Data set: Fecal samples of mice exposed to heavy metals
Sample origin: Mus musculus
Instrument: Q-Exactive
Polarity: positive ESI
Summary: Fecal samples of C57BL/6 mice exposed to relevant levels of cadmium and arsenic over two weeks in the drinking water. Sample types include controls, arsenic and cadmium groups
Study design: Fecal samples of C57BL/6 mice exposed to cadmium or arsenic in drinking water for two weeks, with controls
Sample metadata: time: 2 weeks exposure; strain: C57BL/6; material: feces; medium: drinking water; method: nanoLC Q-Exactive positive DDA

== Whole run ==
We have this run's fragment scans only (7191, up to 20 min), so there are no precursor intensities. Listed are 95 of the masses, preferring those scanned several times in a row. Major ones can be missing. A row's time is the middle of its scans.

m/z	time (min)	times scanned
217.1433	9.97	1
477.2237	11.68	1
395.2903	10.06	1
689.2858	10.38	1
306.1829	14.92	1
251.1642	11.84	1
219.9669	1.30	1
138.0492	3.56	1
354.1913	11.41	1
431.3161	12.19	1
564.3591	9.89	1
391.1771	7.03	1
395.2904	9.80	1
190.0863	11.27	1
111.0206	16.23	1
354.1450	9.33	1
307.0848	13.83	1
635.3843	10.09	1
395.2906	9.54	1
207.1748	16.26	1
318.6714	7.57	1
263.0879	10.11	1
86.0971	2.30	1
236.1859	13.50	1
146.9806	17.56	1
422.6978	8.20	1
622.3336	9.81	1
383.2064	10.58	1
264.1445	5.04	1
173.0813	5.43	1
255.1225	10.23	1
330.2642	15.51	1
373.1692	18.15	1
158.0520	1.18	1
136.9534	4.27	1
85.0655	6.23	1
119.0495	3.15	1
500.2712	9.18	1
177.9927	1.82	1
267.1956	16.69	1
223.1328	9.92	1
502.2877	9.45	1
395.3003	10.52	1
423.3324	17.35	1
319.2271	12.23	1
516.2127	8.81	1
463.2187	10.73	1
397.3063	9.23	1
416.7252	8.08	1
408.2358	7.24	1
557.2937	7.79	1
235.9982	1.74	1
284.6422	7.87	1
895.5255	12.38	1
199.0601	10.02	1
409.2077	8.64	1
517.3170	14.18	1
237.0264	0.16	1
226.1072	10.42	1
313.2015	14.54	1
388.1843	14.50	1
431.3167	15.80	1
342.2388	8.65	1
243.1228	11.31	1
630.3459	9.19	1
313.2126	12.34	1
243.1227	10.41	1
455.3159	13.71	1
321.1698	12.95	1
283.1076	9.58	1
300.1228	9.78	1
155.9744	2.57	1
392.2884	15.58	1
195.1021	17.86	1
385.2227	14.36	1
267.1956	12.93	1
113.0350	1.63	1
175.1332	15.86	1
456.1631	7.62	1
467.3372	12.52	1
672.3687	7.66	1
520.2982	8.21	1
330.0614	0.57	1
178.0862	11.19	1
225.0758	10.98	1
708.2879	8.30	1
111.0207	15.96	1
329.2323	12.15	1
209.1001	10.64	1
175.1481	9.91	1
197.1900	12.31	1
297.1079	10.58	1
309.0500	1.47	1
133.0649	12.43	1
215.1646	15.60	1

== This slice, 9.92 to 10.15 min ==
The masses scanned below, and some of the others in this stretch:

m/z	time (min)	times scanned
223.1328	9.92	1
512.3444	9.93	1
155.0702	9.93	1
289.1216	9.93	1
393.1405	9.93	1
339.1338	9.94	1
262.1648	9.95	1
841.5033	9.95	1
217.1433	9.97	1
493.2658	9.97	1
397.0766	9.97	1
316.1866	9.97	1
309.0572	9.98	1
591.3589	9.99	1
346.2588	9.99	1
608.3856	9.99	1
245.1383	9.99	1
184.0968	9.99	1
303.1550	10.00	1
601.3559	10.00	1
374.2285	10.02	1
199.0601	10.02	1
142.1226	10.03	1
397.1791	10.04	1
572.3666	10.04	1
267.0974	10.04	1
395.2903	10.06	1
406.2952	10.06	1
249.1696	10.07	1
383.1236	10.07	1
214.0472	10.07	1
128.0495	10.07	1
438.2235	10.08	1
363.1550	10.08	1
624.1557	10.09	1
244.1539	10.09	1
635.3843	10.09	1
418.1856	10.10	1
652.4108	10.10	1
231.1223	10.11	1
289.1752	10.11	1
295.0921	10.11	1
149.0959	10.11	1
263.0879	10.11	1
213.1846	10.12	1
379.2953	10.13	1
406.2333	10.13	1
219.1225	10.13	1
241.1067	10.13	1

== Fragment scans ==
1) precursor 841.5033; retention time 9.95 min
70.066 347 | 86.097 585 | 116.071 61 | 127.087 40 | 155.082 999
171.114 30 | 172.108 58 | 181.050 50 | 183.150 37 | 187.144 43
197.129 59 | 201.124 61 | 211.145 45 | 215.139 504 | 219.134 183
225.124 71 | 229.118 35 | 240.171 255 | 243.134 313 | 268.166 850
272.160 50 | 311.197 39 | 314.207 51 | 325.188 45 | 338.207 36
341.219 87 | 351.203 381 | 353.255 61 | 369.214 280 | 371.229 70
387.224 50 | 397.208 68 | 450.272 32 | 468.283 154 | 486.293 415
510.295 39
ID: Low-mass fragments fit 172.108 C7H14N3O2+, 116.071 C5H10NO2+, 86.097 C5H12N+, 70.066 C4H8N+. Often a marker: 86.097 (leucine or isoleucine immonium), 70.066 (proline immonium); isomers are possible.

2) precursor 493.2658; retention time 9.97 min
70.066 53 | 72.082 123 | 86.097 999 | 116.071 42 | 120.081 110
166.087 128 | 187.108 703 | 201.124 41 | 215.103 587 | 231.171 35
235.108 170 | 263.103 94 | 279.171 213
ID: Low-mass fragments fit 120.081 C8H10N+, 86.097 C5H12N+, 72.082 C4H10N+, 70.066 C4H8N+. Often a marker: 86.097 (leucine or isoleucine immonium); isomers are possible. Tentative formulas, best first: C24H37N4O7+ 0.09.

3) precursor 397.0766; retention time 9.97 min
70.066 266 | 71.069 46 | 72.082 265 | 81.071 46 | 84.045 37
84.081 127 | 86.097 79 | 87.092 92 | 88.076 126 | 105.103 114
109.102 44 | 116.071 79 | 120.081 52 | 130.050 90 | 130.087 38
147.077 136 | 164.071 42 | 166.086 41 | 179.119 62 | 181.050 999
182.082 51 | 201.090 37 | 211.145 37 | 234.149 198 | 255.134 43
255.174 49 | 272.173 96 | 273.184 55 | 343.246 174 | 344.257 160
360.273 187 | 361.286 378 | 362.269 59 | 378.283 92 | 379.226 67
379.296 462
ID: Low-mass fragments fit 147.077 C5H11N2O3+, 130.050 C5H8NO3+, 120.081 C8H10N+, 116.071 C5H10NO2+, 105.103 C4H13N2O+, 88.076 C4H10NO+, 87.092 C4H11N2+, 86.097 C5H12N+, 84.081 C5H10N+, 72.082 C4H10N+, 70.066 C4H8N+. Often a marker: 70.066 (proline immonium); isomers are possible.

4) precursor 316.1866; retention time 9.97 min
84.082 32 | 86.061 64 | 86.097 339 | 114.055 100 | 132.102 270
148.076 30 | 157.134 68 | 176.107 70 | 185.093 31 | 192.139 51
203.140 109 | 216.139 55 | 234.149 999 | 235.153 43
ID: Best ion formula, uncertain: C14H26N3O5+. This ion alone may not settle the call.

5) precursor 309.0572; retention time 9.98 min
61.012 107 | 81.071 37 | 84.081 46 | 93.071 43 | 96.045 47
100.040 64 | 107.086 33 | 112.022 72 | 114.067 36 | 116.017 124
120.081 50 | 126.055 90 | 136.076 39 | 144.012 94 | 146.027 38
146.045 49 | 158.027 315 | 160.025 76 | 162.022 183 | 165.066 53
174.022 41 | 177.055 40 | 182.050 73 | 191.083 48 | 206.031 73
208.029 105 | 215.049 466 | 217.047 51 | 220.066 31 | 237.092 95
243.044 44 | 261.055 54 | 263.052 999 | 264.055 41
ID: Neutral losses: CH2O2 to 263.052. Tentative formulas, best first: C10H17N2O5S2+ 0.59. If right, neutral C10H16N2O5S2, [M+H]+. If C10H17N2O5S2+: assigned product ions: 263.052 C9H15N2O3S2+, 261.055 C9H13N2O5S+, 243.044 C9H11N2O4S+, 237.092 C8H17N2O4S+, 217.047 C8H13N2OS2+, 215.049 C8H11N2O3S+, 208.029 C6H10NO5S+, 206.031 C7H12NO2S2+, 191.083 C10H11N2O2+, 174.022 C6H8NO3S+, 165.066 C8H9N2O2+, 162.022 C5H8NO3S+, 158.027 C6H8NO2S+, 146.045 C5H8NO4+, 144.012 C5H6NO2S+, 126.055 C6H8NO2+, 120.081 C8H10N+, 116.017 C4H6NOS+, 112.022 C5H6NS+, 100.040 C4H6NO2+, 96.045 C5H6NO+, 93.071 C7H9+, 84.081 C5H10N+, 61.012 C2H5S+.

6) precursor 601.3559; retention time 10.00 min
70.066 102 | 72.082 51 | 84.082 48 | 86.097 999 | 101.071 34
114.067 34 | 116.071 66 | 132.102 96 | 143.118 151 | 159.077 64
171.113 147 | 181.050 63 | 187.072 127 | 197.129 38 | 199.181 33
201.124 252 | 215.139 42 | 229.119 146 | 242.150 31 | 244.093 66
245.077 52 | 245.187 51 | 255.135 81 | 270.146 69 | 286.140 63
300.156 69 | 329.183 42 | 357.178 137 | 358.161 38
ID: Ion C27H49N6O9+, likely [M+H]+ of C27H48N6O9; structure open.
Fragment ions:
- m/z 357.178 C15H25N4O6+
- m/z 300.156 C13H22N3O5+
- m/z 286.140 C12H20N3O5+
- m/z 270.146 C12H20N3O4+
- m/z 255.135 C12H19N2O4+
- m/z 245.187 C12H25N2O3+
- m/z 245.077 C9H13N2O6+
- m/z 244.093 C9H14N3O5+
- m/z 229.119 C10H17N2O4+
- m/z 215.139 C10H19N2O3+
- m/z 201.124 C9H17N2O3+
- m/z 187.072 C7H11N2O4+
- m/z 181.050 C9H9O4+
- m/z 171.113 C8H15N2O2+
- m/z 159.077 C6H11N2O3+
- m/z 143.118 C7H15N2O+
- m/z 132.102 C6H14NO2+
- m/z 116.071 C5H10NO2+
- m/z 86.097 C5H12N+
- m/z 84.082 C5H10N+
- m/z 72.082 C4H10N+
- m/z 70.066 C4H8N+

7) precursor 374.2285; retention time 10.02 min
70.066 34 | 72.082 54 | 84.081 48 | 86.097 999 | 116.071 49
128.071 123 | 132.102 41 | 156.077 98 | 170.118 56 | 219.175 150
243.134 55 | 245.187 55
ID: Tentatively CC(C)CC(NC(=O)C(CC(C)C)NC(=O)CCC(N)C(=O)O)C(=O)O or a related isomer (C17H31N3O6, [M+H]+). Class: Carboxylic acids and derivatives.
Fragment ions:
- m/z 245.187 C12H25N2O3+ (loss of C5H7NO3)
- m/z 243.134 C11H19N2O4+ (loss of C6H13NO2)
- m/z 219.175 C15H23O+ (loss of C2H9N3O5)
- m/z 170.118 C9H16NO2+
- m/z 156.077 C6H10N3O2+
- m/z 132.102 C6H14NO2+
- m/z 128.071 C6H10NO2+
- m/z 116.071 C5H10NO2+
- m/z 86.097 C5H12N+
- m/z 84.081 C5H10N+
- m/z 72.082 C4H10N+
Candidates for C17H31N3O6 [M+H]+, with the chance of each:
- CC(C)CC(NC(=O)C(CC(C)C)NC(=O)CCC(N)C(=O)O)C(=O)O (41%)
- CCCCC(NC(=O)C(CC(C)C)NC(=O)CCC(N)C(=O)O)C(=O)O (4%)
- none of these (55%)

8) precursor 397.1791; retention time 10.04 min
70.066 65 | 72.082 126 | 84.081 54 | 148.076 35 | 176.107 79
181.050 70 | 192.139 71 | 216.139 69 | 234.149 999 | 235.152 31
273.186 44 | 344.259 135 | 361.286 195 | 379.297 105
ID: Low-mass fragments fit 84.081 C5H10N+, 72.082 C4H10N+, 70.066 C4H8N+. Tentative formulas, best first: C19H29N2O5S+ 0.14.

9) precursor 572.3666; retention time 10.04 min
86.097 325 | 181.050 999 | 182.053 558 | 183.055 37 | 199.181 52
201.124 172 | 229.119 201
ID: Composition C27H50N5O8+; not identified further. A better scan would help confirm this.
Fragment ions:
- m/z 229.119 C10H17N2O4+
- m/z 201.124 C9H17N2O3+
- m/z 199.181 C11H23N2O+
- m/z 181.050 C9H9O4+
- m/z 86.097 C5H12N+

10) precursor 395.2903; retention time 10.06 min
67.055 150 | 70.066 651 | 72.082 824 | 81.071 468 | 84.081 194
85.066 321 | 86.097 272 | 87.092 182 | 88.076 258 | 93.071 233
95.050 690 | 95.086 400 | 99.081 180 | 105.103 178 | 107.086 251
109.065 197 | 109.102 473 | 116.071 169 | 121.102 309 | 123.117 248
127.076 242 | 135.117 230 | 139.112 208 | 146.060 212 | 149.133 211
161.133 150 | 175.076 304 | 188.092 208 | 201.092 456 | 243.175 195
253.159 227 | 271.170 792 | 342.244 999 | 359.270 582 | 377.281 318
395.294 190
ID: Best ion formula, uncertain: C22H39N2O4+. A better scan would help confirm this.
Fragment ions:
- m/z 395.294 precursor
- m/z 377.281 C22H37N2O3+ (loss of H2O)
- m/z 359.270 C22H35N2O2+ (loss of 2 H2O)
- m/z 342.244 C22H32NO2+ (loss of 2 H2O + NH3)
- m/z 201.092 C13H13O2+
- m/z 188.092 C8H14NO4+
- m/z 175.076 C11H11O2+
- m/z 161.133 C12H17+
- m/z 149.133 C11H17+
- m/z 146.060 C9H8NO+
- m/z 139.112 C9H15O+
- m/z 135.117 C10H15+
- m/z 127.076 C7H11O2+
- m/z 123.117 C9H15+
- m/z 121.102 C9H13+
- m/z 116.071 C5H10NO2+
- m/z 109.102 C8H13+
- m/z 109.065 C7H9O+
- m/z 107.086 C8H11+
- m/z 105.103 C4H13N2O+
- m/z 99.081 C6H11O+
- m/z 95.086 C7H11+
- m/z 95.050 C6H7O+
- m/z 93.071 C7H9+
- m/z 88.076 C4H10NO+
- m/z 87.092 C4H11N2+
- m/z 86.097 C5H12N+
- m/z 85.066 C5H9O+
- m/z 84.081 C5H10N+
- m/z 81.071 C6H9+
- m/z 72.082 C4H10N+
- m/z 70.066 C4H8N+
- m/z 67.055 C5H7+

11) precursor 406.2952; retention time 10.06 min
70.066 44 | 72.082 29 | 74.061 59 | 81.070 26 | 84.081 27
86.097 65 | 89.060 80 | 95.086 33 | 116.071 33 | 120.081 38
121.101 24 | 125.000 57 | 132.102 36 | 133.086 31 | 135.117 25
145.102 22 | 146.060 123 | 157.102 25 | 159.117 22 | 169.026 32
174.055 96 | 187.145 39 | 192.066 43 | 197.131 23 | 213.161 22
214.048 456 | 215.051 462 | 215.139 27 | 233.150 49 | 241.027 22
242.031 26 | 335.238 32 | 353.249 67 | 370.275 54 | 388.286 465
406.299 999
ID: Best ion formula, uncertain: C24H40NO4+.

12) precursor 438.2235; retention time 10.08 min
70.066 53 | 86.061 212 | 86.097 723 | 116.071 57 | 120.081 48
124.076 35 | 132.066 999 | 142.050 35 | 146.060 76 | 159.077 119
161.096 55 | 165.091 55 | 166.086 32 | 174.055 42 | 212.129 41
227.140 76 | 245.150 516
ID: Low-mass fragments fit 159.077 C6H11N2O3+, 132.066 C5H10NO3+, 116.071 C5H10NO2+, 86.097 C5H12N+, 86.061 C4H8NO+, 70.066 C4H8N+. Often a marker: 86.097 (leucine or isoleucine immonium); isomers are possible. Tentative formulas, best first: C21H32N3O7+ 0.28.

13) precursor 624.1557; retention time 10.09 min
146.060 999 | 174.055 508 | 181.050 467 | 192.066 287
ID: Tentative formulas, best first: C27H30NO16+ 0.86. If C27H30NO16+: assigned product ions: 192.066 C10H10NO3+, 181.050 C9H9O4+, 174.055 C10H8NO2+.

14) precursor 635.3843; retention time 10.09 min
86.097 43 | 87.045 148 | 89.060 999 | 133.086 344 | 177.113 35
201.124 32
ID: Likely HO-PEG14-OH, OCCOCCOCCOCCOCCOCCOCCOCCOCCOCCOCCOCCOCCOCCO (C28H58O15, [M+H]+).
Fragment ions:
- m/z 133.086 C6H13O3+ (*CCOCCOCCO)
- m/z 89.060 C4H9O2+ (*CCOCCO)
- m/z 87.045 C4H7O2+
Candidates for C28H58O15 [M+H]+, with the chance of each:
- HO-PEG14-OH, OCCOCCOCCOCCOCCOCCOCCOCCOCCOCCOCCOCCOCCOCCO (82%)
- none of these (18%)

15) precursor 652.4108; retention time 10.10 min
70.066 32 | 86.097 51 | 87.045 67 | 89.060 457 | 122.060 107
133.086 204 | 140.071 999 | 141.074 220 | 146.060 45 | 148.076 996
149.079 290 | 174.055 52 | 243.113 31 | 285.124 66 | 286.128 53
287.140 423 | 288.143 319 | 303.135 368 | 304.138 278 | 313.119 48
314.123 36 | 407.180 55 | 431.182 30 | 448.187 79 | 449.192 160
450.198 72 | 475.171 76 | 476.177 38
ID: Appears at about the same time as scan 14, and together they fit one molecule, C28H58O15, as [M+H]+ there and [M+NH4]+ here. So this ion is probably C28H62NO15+.
Fragment ions:
- m/z 174.055 C10H8NO2+
- m/z 133.086 C6H13O3+
- m/z 89.060 C4H9O2+
- m/z 87.045 C4H7O2+

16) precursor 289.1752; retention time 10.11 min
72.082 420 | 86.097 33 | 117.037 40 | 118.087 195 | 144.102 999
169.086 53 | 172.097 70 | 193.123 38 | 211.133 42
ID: Ion C13H25N2O5+, likely [M+H]+ of C13H24N2O5; structure open.
Fragment ions:
- m/z 211.133 C12H19O3+ (loss of CH6N2O2)
- m/z 172.097 C8H14NO3+ (loss of C5H11NO2)
- m/z 169.086 C9H13O3+ (loss of C4H12N2O2)
- m/z 144.102 C7H14NO2+ (loss of C6H11NO3)
- m/z 118.087 C5H12NO2+ (loss of C8H13NO3)
- m/z 72.082 C4H10N+

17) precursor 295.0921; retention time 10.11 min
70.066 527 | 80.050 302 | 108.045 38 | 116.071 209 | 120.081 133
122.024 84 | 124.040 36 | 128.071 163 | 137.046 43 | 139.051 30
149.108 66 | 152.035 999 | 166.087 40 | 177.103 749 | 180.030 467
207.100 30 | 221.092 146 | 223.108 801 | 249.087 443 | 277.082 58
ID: Ion C13H15N2O6+, likely [M+H]+ of C13H14N2O6; structure open. Class: Carboxylic acids and derivatives.
Fragment ions:
- m/z 277.082 C13H13N2O5+ (loss of H2O)
- m/z 249.087 C12H13N2O4+ (loss of CH2O2)
- m/z 223.108 C11H15N2O3+ (loss of C2O3)
- m/z 221.092 C11H13N2O3+ (loss of C2H2O3)
- m/z 180.030 C8H6NO4+ (loss of C5H9NO2)
- m/z 177.103 C10H13N2O+ (loss of C3H2O5)
- m/z 166.087 C9H12NO2+ (loss of C4H3NO4)
- m/z 152.035 C7H6NO3+ (loss of C6H9NO3)
- m/z 149.108 C9H13N2+ (loss of C4H2O6)
- m/z 137.046 C4H9O5+ (loss of C9H6N2O)
- m/z 128.071 C6H10NO2+ (loss of C7H5NO4)
- m/z 122.024 C6H4NO2+ (loss of C7H11NO4)
- m/z 120.081 C8H10N+ (loss of C5H5NO6)
- m/z 116.071 C5H10NO2+ (loss of C8H5NO4)
- m/z 80.050 C5H6N+
- m/z 70.066 C4H8N+

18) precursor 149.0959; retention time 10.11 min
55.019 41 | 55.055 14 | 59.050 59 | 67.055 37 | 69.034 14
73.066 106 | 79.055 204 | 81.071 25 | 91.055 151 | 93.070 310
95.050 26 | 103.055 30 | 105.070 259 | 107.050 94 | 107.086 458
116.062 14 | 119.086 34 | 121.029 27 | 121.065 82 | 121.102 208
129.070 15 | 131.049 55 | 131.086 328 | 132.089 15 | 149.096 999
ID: Composition C10H13O+; not identified further.
Fragment ions:
- m/z 149.096 precursor
- m/z 131.086 C10H11+ (loss of H2O)
- m/z 121.102 C9H13+ (loss of CO)
- m/z 121.065 C8H9O+ (loss of C2H4)
- m/z 119.086 C9H11+ (loss of CH2O)
- m/z 107.086 C8H11+ (loss of C2H2O)
- m/z 107.050 C7H7O+ (loss of C3H6)
- m/z 105.070 C8H9+ (loss of C2H4O)
- m/z 103.055 C8H7+ (loss of C2H6O)
- m/z 95.050 C6H7O+ (loss of C4H6)
- m/z 93.070 C7H9+ (loss of C3H4O)
- m/z 91.055 C7H7+ (loss of C3H6O)
- m/z 81.071 C6H9+ (loss of C4H4O)
- m/z 79.055 C6H7+ (loss of C4H6O)
- m/z 73.066 C4H9O+ (loss of C6H4)
- m/z 67.055 C5H7+ (loss of C5H6O)
- m/z 59.050 C3H7O+ (loss of C7H6)
- m/z 55.019 C3H3O+ (loss of C7H10)

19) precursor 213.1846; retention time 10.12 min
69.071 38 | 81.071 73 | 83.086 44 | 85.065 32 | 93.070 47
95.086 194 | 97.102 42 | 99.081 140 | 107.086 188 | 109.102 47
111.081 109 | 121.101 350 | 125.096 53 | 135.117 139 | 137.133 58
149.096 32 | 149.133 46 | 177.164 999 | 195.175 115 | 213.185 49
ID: Ion C13H25O2+, likely [M+H]+ of C13H24O2; structure open.
Fragment ions:
- m/z 213.185 precursor
- m/z 195.175 C13H23O+ (loss of H2O)
- m/z 177.164 C13H21+ (loss of 2 H2O)
- m/z 149.133 C11H17+
- m/z 137.133 C10H17+ (loss of C3H8O2)
- m/z 135.117 C10H15+
- m/z 125.096 C8H13O+ (loss of C5H12O)
- m/z 111.081 C7H11O+ (loss of C6H14O)
- m/z 109.102 C8H13+ (loss of C5H12O2)
- m/z 107.086 C8H11+
- m/z 99.081 C6H11O+ (loss of C7H14O)
- m/z 97.102 C7H13+ (loss of C6H12O2)
- m/z 95.086 C7H11+ (loss of C6H14O2)
- m/z 93.070 C7H9+
- m/z 83.086 C6H11+ (loss of C7H14O2)
- m/z 81.071 C6H9+ (loss of C7H16O2)

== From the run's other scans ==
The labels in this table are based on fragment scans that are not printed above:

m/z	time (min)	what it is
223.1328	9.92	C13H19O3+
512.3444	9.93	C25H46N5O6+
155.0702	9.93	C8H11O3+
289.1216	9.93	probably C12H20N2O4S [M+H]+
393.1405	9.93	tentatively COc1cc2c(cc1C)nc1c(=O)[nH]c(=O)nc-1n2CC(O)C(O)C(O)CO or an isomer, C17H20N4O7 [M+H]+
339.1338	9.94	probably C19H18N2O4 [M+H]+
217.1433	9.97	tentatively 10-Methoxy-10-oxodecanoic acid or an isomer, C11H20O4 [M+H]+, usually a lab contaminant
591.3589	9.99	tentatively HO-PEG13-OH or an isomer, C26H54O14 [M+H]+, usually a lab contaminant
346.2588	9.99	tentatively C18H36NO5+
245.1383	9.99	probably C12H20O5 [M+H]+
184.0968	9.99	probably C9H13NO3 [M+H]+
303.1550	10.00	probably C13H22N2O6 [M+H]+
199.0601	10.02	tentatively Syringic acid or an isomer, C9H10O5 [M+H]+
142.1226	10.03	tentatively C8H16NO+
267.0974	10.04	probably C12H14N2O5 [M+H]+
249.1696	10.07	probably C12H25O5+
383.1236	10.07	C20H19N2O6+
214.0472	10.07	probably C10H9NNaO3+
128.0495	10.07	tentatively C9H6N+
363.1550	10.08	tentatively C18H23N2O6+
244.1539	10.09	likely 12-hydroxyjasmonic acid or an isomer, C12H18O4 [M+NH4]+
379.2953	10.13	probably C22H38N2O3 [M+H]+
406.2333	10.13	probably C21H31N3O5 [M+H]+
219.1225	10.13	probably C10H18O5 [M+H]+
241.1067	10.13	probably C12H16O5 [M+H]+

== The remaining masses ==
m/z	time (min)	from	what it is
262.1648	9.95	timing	probably [M+NH4]+ of the molecule that gives 245.1383 (C12H20O5)
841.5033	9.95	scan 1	no label
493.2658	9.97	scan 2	no label
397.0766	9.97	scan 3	no label
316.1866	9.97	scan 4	tentatively C14H26N3O5+
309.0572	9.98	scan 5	no label
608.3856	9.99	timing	probably [M+NH4]+ of the molecule that gives 591.3589 (tentatively HO-PEG13-OH or an isomer), usually a lab contaminant
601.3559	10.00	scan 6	probably C27H48N6O9 [M+H]+
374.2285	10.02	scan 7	tentatively CC(C)CC(NC(=O)C(CC(C)C)NC(=O)CCC(N)C(=O)O)C(=O)O or an isomer, C17H31N3O6 [M+H]+
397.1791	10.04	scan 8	no label
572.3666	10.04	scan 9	probably C27H50N5O8+
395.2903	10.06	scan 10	tentatively C22H39N2O4+
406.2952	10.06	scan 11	tentatively C24H40NO4+
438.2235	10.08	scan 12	no label
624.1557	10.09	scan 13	no label
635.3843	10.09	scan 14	likely HO-PEG14-OH, C28H58O15 [M+H]+, usually a lab contaminant
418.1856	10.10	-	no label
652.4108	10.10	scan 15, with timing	probably [M+NH4]+ of the molecule that gives 635.3843 (likely HO-PEG14-OH), usually a lab contaminant
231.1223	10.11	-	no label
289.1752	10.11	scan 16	probably C13H24N2O5 [M+H]+
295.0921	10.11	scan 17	probably C13H14N2O6 [M+H]+
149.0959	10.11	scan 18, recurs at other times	C10H13O+ (perhaps background, or a peak's tail)
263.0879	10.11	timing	probably [M+Na]+ of the molecule that gives 241.1067 (C12H16O5)
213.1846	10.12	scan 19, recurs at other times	probably C13H24O2 [M+H]+ (perhaps background, or a peak's tail)

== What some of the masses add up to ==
- At 9.99 min, 2 masses probably come from one molecule, tentatively HO-PEG13-OH or an isomer (C26H54O14), usually a lab contaminant: 591.3589 [M+H]+ and 608.3856 [M+NH4]+.
- At 9.99 min, 2 masses probably come from one molecule, C12H20O5: 245.1383 [M+H]+ and 262.1648 [M+NH4]+.
- At 10.09 min, 2 masses probably come from one molecule, likely HO-PEG14-OH (C28H58O15), usually a lab contaminant: 635.3843 [M+H]+ and 652.4108 [M+NH4]+.
- At 10.13 min, 2 masses probably come from one molecule, C12H16O5: 241.1067 [M+H]+ and 263.0879 [M+Na]+.